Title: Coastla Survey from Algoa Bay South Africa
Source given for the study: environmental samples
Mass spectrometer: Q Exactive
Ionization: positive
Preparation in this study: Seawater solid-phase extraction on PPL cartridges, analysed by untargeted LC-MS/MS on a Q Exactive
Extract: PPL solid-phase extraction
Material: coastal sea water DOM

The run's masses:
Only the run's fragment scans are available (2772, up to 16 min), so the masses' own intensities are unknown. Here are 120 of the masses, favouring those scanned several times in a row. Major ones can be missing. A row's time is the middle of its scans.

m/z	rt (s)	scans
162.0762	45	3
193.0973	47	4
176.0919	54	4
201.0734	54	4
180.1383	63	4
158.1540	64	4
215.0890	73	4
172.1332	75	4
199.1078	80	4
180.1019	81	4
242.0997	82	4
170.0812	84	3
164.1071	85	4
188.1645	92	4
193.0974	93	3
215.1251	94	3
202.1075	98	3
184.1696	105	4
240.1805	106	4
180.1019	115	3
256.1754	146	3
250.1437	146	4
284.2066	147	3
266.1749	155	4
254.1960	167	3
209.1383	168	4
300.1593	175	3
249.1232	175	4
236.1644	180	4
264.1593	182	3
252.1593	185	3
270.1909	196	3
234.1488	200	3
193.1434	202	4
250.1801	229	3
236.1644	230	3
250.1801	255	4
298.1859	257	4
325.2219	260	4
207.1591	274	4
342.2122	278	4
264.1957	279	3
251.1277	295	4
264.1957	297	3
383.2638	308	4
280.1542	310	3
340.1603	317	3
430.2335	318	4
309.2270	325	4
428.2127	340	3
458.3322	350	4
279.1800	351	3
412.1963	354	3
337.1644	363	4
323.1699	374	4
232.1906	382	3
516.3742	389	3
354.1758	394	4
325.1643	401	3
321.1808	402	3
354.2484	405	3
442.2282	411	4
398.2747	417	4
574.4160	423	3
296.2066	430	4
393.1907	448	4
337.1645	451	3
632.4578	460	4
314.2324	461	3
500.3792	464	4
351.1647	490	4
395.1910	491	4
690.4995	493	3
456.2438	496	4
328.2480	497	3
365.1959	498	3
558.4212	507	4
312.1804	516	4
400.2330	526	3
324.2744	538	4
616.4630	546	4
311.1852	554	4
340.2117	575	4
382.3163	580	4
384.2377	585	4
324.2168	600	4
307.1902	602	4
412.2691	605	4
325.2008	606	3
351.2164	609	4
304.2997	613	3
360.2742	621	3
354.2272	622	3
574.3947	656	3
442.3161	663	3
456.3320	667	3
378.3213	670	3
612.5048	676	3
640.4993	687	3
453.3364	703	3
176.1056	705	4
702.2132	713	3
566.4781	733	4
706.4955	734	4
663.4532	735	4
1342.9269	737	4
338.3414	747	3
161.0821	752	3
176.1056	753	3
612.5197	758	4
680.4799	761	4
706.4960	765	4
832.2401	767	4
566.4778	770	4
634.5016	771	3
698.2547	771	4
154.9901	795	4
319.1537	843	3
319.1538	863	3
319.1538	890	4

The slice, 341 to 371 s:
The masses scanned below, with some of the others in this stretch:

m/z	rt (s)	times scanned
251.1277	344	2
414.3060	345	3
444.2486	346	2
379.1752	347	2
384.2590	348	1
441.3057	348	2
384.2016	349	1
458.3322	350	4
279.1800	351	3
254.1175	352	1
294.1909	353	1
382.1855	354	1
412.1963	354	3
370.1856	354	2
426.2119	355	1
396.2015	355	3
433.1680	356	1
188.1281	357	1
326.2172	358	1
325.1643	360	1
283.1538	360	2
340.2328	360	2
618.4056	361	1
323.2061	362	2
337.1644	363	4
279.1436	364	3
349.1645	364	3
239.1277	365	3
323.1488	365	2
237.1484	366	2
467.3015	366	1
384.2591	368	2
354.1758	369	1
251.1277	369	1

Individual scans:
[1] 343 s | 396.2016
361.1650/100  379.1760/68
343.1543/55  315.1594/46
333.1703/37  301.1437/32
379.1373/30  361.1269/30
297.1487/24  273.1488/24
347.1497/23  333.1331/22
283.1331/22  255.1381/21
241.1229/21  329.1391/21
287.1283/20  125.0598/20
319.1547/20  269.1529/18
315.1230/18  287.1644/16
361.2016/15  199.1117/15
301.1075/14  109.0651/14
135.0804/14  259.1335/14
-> Likely formula C20H26O7 ([M+NH4]+, ion C20H30NO7+). Confidence 0.97.
Fragment ions: 109.0651 = C7H9O+ | 125.0598 = C7H9O2+ | 199.1117 = C14H15O+ | 255.1381 = C17H19O2+ | 259.1335 = C16H19O3+ | 269.1529 = C18H21O2+ | 273.1488 = C17H21O3+ | 283.1331 = C18H19O3+ | 287.1283 = C17H19O4+ | 287.1644 = C18H23O3+ | 297.1487 = C19H21O3+ | 301.1075 = C17H17O5+ | 301.1437 = C18H21O4+ | 315.1230 = C18H19O5+ | 315.1594 = C19H23O4+ | 319.1547 = C18H23O5+ | 329.1391 = C19H21O5+ | 333.1331 = C18H21O6+ | 333.1703 = C19H25O5+ | 343.1543 = C20H23O5+ | 347.1497 = C19H23O6+ | 361.1650 = C20H25O6+ | 379.1760 = C20H27O7+

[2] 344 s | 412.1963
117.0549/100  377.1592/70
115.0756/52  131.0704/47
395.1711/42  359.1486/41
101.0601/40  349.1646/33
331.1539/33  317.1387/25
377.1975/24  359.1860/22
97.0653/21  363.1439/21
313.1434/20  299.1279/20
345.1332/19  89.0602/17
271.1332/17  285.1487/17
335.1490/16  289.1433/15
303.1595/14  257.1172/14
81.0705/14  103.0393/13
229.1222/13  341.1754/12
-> Likely formula C20H26O8 ([M+NH4]+, ion C20H30NO8+). Confidence 0.94.
Fragment ions: 81.0705 = C6H9+ | 89.0602 = C4H9O2+ | 97.0653 = C6H9O+ | 101.0601 = C5H9O2+ | 103.0393 = C4H7O3+ | 115.0756 = C6H11O2+ | 117.0549 = C5H9O3+ | 131.0704 = C6H11O3+ | 229.1222 = C15H17O2+ | 271.1332 = C17H19O3+ | 285.1487 = C18H21O3+ | 289.1433 = C17H21O4+ | 299.1279 = C18H19O4+ | 303.1595 = C18H23O4+ | 313.1434 = C19H21O4+ | 317.1387 = C18H21O5+ | 331.1539 = C19H23O5+ | 335.1490 = C18H23O6+ | 345.1332 = C19H21O6+ | 349.1646 = C19H25O6+ | 359.1486 = C20H23O6+ | 363.1439 = C19H23O7+ | 377.1592 = C20H25O7+ | 395.1711 = C20H27O8+

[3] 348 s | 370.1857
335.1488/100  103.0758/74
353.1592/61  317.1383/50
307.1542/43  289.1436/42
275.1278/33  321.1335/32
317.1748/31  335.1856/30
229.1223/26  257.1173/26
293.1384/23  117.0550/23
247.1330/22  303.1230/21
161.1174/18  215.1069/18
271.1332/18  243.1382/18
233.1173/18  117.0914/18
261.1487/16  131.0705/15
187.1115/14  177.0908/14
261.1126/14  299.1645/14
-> Likely formula C18H24O7 ([M+NH4]+, ion C18H28NO7+). Confidence 0.94.
Fragment ions: 103.0758 = C5H11O2+ | 117.0550 = C5H9O3+ | 117.0914 = C6H13O2+ | 131.0705 = C6H11O3+ | 161.1174 = C8H17O3+ | 177.0908 = C11H13O2+ | 187.1115 = C13H15O+ | 229.1223 = C15H17O2+ | 233.1173 = C14H17O3+ | 243.1382 = C16H19O2+ | 247.1330 = C15H19O3+ | 257.1173 = C16H17O3+ | 261.1126 = C15H17O4+ | 261.1487 = C16H21O3+ | 271.1332 = C17H19O3+ | 275.1278 = C16H19O4+ | 289.1436 = C17H21O4+ | 293.1384 = C16H21O5+ | 303.1230 = C17H19O5+ | 307.1542 = C17H23O5+ | 317.1383 = C18H21O5+ | 321.1335 = C17H21O6+ | 335.1488 = C18H23O6+ | 353.1592 = C18H25O7+

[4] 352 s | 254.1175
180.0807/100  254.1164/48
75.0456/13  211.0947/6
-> Candidate ion formulas, none certain: C16H16NO2+ 0.74. The first would be C16H15NO2 as [M+H]+.

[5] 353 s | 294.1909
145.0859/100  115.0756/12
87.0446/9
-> Likely formula C13H24O6 ([M+NH4]+, ion C13H28NO6+). Confidence 0.96.
Fragment ions: 87.0446 = C4H7O2+ | 115.0756 = C6H11O2+

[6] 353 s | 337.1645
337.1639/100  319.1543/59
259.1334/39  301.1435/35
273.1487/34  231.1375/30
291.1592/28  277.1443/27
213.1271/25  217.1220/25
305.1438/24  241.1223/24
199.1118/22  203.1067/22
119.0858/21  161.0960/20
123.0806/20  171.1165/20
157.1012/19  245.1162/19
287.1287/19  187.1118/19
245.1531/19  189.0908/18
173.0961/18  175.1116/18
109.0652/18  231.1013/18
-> Likely formula C18H24O6 ([M+H]+, ion C18H25O6+). Confidence 0.93.
Fragment ions: 109.0652 = C7H9O+ | 119.0858 = C9H11+ | 123.0806 = C8H11O+ | 157.1012 = C12H13+ | 161.0960 = C11H13O+ | 171.1165 = C13H15+ | 173.0961 = C12H13O+ | 175.1116 = C12H15O+ | 187.1118 = C13H15O+ | 189.0908 = C12H13O2+ | 199.1118 = C14H15O+ | 203.1067 = C13H15O2+ | 213.1271 = C15H17O+ | 217.1220 = C14H17O2+ | 231.1013 = C14H15O3+ | 231.1375 = C15H19O2+ | 241.1223 = C16H17O2+ | 245.1531 = C16H21O2+ | 259.1334 = C16H19O3+ | 273.1487 = C17H21O3+ | 277.1443 = C16H21O4+ | 287.1287 = C17H19O4+ | 291.1592 = C17H23O4+ | 301.1435 = C18H21O4+ | 319.1543 = C18H23O5+ | 337.1639 = C18H25O6+ (precursor)

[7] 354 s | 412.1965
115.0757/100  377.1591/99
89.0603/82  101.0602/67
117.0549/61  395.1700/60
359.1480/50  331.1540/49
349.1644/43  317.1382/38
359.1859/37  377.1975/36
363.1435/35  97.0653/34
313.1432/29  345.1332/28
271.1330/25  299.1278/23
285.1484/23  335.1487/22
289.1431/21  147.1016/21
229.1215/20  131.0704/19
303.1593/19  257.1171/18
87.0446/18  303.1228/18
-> Likely formula C20H26O8 ([M+NH4]+, ion C20H30NO8+). Confidence 0.97.
Fragment ions: 87.0446 = C4H7O2+ | 89.0603 = C4H9O2+ | 97.0653 = C6H9O+ | 101.0602 = C5H9O2+ | 115.0757 = C6H11O2+ | 117.0549 = C5H9O3+ | 131.0704 = C6H11O3+ | 147.1016 = C7H15O3+ | 229.1215 = C15H17O2+ | 271.1330 = C17H19O3+ | 285.1484 = C18H21O3+ | 289.1431 = C17H21O4+ | 299.1278 = C18H19O4+ | 303.1228 = C17H19O5+ | 303.1593 = C18H23O4+ | 313.1432 = C19H21O4+ | 317.1382 = C18H21O5+ | 331.1540 = C19H23O5+ | 335.1487 = C18H23O6+ | 345.1332 = C19H21O6+ | 349.1644 = C19H25O6+ | 363.1435 = C19H23O7+ | 377.1591 = C20H25O7+ | 395.1700 = C20H27O8+

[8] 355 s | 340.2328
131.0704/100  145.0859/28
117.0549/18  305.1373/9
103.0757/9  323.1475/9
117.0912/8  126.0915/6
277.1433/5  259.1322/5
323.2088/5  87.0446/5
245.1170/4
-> Likely formula C15H30O7 ([M+NH4]+, ion C15H34NO7+). Confidence 0.88.
Fragment ions: 87.0446 = C4H7O2+ | 103.0757 = C5H11O2+ | 117.0549 = C5H9O3+ | 117.0912 = C6H13O2+ | 131.0704 = C6H11O3+

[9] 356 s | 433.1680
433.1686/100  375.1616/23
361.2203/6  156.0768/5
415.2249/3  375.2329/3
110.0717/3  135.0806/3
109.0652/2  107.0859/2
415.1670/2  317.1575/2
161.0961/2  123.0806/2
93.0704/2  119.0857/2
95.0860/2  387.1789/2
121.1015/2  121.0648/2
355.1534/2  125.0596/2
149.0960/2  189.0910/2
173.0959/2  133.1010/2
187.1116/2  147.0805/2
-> By mass alone: 173.0959 C12H13O+, 156.0768 C6H10N3O2+, 149.0960 C10H13O+, 125.0596 C7H9O2+, 123.0806 C8H11O+, 121.0648 C8H9O+, 119.0857 C9H11+, 110.0717 C5H8N3+, 109.0652 C7H9O+, 107.0859 C8H11+, 95.0860 C7H11+, 93.0704 C7H9+.

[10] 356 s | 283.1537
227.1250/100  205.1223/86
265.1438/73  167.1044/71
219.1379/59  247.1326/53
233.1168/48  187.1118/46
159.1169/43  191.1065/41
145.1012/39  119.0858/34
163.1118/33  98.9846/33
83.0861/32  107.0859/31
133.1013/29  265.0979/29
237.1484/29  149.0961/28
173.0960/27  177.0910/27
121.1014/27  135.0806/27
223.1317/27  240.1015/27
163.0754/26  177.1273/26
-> Likely formula C15H22O5 ([M+H]+, ion C15H23O5+). Confidence 0.83.
Fragment ions: 83.0861 = C6H11+ | 107.0859 = C8H11+ | 119.0858 = C9H11+ | 149.0961 = C10H13O+ | 159.1169 = C12H15+ | 163.0754 = C10H11O2+ | 163.1118 = C11H15O+ | 173.0960 = C12H13O+ | 177.0910 = C11H13O2+ | 177.1273 = C12H17O+ | 187.1118 = C13H15O+ | 191.1065 = C12H15O2+ | 205.1223 = C13H17O2+ | 219.1379 = C14H19O2+ | 233.1168 = C14H17O3+ | 237.1484 = C14H21O3+ | 247.1326 = C15H19O3+ | 265.1438 = C15H21O4+

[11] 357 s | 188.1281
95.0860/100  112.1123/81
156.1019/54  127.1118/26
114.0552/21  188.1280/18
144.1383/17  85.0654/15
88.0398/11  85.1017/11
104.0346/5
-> Likely formula C9H17NO3 ([M+H]+, ion C9H18NO3+). Confidence 0.86.
Fragment ions: 85.0654 = C5H9O+ | 85.1017 = C6H13+ | 88.0398 = C3H6NO2+ | 95.0860 = C7H11+ | 104.0346 = C3H6NO3+ | 112.1123 = C7H14N+ | 114.0552 = C5H8NO2+ | 127.1118 = C8H15O+ | 144.1383 = C8H18NO+ | 156.1019 = C8H14NO2+ | 188.1280 = C9H18NO3+ (precursor)

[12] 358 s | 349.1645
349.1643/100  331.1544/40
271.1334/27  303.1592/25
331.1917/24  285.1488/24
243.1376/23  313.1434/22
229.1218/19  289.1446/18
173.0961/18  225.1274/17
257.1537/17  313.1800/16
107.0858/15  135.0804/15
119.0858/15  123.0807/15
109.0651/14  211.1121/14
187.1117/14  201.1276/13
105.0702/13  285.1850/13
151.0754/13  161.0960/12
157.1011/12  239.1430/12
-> Ion formula C19H25O6+; adduct and structure open. Confidence 1.00.
Fragment ions: 105.0702 = C8H9+ | 107.0858 = C8H11+ | 109.0651 = C7H9O+ | 119.0858 = C9H11+ | 123.0807 = C8H11O+ | 151.0754 = C9H11O2+ | 157.1011 = C12H13+ | 161.0960 = C11H13O+ | 173.0961 = C12H13O+ | 187.1117 = C13H15O+ | 201.1276 = C14H17O+ | 211.1121 = C15H15O+ | 225.1274 = C16H17O+ | 229.1218 = C15H17O2+ | 239.1430 = C17H19O+ | 243.1376 = C16H19O2+ | 257.1537 = C17H21O2+ | 271.1334 = C17H19O3+ | 285.1488 = C18H21O3+ | 289.1446 = C17H21O4+ | 303.1592 = C18H23O4+ | 313.1434 = C19H21O4+ | 331.1544 = C19H23O5+ | 349.1643 = C19H25O6+ (precursor)

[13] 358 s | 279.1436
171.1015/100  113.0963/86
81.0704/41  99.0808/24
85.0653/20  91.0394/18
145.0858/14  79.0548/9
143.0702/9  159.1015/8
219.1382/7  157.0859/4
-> Likely formula C12H22O7 ([M+H]+, ion C12H23O7+). Confidence 0.84.
Fragment ions: 79.0548 = C6H7+ | 81.0704 = C6H9+ | 85.0653 = C5H9O+ | 91.0394 = C3H7O3+ | 99.0808 = C6H11O+ | 113.0963 = C7H13O+ | 143.0702 = C7H11O3+ | 157.0859 = C8H13O3+ | 159.1015 = C8H15O3+ | 171.1015 = C9H15O3+

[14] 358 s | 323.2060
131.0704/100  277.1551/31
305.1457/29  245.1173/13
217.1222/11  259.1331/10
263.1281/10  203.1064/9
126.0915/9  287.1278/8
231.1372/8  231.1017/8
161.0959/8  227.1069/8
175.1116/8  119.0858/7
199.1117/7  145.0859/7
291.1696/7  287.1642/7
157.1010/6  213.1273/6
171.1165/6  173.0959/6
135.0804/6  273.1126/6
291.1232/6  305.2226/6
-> Comes out with scan 8, and the two masses fit one molecule, C15H30O7, as [M+NH4]+ there and [M+H]+ here. So this ion is probably C15H31O7+.

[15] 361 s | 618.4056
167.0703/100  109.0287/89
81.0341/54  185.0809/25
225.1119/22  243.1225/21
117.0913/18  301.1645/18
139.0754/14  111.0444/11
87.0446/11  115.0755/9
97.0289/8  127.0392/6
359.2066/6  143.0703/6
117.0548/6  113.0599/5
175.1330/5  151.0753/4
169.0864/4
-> By mass alone: 143.0703 C7H11O3+, 139.0754 C8H11O2+, 127.0392 C6H7O3+, 117.0913 C6H13O2+, 117.0548 C5H9O3+, 115.0755 C6H11O2+, 113.0599 C6H9O2+, 111.0444 C6H7O2+, 109.0287 C6H5O2+, 97.0289 C5H5O2+.

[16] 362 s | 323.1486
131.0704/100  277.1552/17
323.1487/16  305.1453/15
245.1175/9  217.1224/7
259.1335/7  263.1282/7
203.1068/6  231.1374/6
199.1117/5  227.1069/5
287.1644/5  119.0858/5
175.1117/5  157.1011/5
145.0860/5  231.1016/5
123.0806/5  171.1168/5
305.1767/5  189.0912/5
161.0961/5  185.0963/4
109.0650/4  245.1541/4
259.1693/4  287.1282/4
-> Likely formula C17H22O6 ([M+H]+, ion C17H23O6+). Confidence 0.84.
Fragment ions: 109.0650 = C7H9O+ | 119.0858 = C9H11+ | 123.0806 = C8H11O+ | 131.0704 = C6H11O3+ | 157.1011 = C12H13+ | 161.0961 = C11H13O+ | 171.1168 = C13H15+ | 175.1117 = C12H15O+ | 185.0963 = C13H13O+ | 189.0912 = C12H13O2+ | 199.1117 = C14H15O+ | 203.1068 = C13H15O2+ | 217.1224 = C14H17O2+ | 227.1069 = C15H15O2+ | 231.1016 = C14H15O3+ | 231.1374 = C15H19O2+ | 245.1175 = C15H17O3+ | 245.1541 = C16H21O2+ | 259.1335 = C16H19O3+ | 263.1282 = C15H19O4+ | 287.1282 = C17H19O4+ | 323.1487 = C17H23O6+ (precursor)

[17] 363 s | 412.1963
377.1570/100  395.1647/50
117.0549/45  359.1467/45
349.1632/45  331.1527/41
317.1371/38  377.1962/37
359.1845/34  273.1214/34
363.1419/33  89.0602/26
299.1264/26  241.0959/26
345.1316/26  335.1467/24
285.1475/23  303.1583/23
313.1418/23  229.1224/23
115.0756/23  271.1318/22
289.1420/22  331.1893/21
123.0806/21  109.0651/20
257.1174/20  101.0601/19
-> Ion formula C20H30NO8+; adduct and structure open. This scan alone may not settle the call.

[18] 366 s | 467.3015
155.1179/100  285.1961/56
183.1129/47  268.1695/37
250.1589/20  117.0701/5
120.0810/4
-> Tentatively CC(C)C(C(=O)NC(Cc1ccccc1)CC(O)C(N)Cc1ccccc1)N1CCCNC1=O (C27H38N4O3, [M+H]+). Confidence 0.55. Likely class: Carboxylic acids and derivatives.
Ranked candidates for C27H38N4O3 [M+H]+: CC(C)C(C(=O)NC(Cc1ccccc1)CC(O)C(N)Cc1ccccc1)N1CCCNC1=O: 55% | none of these: 45%
Fragment ions: 117.0701 = C9H9+ | 120.0810 = C8H10N+ | 155.1179 = C8H15N2O+ | 183.1129 = C9H15N2O2+ | 250.1589 = C18H20N+ | 268.1695 = C18H22NO+ | 285.1961 = C18H25N2O+

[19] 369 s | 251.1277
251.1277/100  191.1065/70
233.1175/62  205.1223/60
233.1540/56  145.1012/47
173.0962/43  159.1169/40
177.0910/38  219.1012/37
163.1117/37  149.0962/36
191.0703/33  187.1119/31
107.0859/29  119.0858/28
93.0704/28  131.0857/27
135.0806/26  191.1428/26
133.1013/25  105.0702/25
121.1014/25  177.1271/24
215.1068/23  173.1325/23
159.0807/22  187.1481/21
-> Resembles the [M+H]+ spectrum of parthenolide (C=C1C(=O)OC2C1CCC(C)=CCCC1(C)OC21, m/z 249.1485); the precursor differs by +O -CH2. Likely C14H18O4, observed as [M+H]+. The scaffold is a hypothesis.
Fragment ions: 93.0704 = C7H9+ | 105.0702 = C8H9+ | 107.0859 = C8H11+ | 119.0858 = C9H11+ | 131.0857 = C10H11+ | 149.0962 = C10H13O+ | 159.0807 = C11H11O+ | 159.1169 = C12H15+ | 163.1117 = C11H15O+ | 173.0962 = C12H13O+ | 177.0910 = C11H13O2+ | 177.1271 = C12H17O+ | 187.1119 = C13H15O+ | 191.0703 = C11H11O3+ | 191.1065 = C12H15O2+ | 205.1223 = C13H17O2+ | 215.1068 = C14H15O2+ | 233.1175 = C14H17O3+ | 251.1277 = C14H19O4+ (precursor)

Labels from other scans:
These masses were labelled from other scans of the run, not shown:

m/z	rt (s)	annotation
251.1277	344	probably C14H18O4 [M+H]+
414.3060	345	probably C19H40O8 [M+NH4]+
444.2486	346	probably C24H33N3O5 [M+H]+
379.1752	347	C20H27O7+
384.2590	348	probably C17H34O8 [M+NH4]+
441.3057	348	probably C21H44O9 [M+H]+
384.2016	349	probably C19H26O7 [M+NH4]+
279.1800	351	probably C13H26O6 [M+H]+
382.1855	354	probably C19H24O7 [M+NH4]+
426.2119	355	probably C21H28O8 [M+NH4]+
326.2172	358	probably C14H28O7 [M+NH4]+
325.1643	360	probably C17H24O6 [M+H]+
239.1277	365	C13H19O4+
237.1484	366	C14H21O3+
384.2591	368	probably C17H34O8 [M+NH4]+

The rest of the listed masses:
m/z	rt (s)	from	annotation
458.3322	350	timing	probably [M+NH4]+ of the molecule that gives 441.3057 (C21H44O9)
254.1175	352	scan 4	unlabelled
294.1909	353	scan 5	probably C13H24O6 [M+NH4]+
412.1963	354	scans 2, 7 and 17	probably C20H26O8 [M+NH4]+
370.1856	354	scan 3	probably C18H24O7 [M+NH4]+
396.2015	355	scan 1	probably C20H26O7 [M+NH4]+
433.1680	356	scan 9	unlabelled
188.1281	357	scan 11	probably C9H17NO3 [M+H]+
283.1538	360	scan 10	probably C15H22O5 [M+H]+
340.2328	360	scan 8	probably C15H30O7 [M+NH4]+
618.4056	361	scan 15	unlabelled
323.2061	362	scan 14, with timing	probably [M+H]+ of the molecule that gives 340.2328 (C15H30O7)
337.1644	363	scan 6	probably C18H24O6 [M+H]+
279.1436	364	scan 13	probably C12H22O7 [M+H]+
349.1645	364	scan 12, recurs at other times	C19H25O6+ (perhaps background, or a peak's tail)
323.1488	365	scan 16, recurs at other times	probably C17H22O6 [M+H]+ (perhaps background, or a peak's tail)
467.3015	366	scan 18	tentatively CC(C)C(C(=O)NC(Cc1ccccc1)CC(O)C(N)Cc1ccccc1)N1CCCNC1=O, C27H38N4O3 [M+H]+
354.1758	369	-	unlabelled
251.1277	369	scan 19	probably C14H18O4 [M+H]+

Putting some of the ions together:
- At 348 s, 2 masses probably come from one molecule, C21H44O9: 441.3057 [M+H]+ and 458.3322 [M+NH4]+.
- At 360 s, 2 masses probably come from one molecule, C15H30O7: 340.2328 [M+NH4]+ and 323.2061 [M+H]+.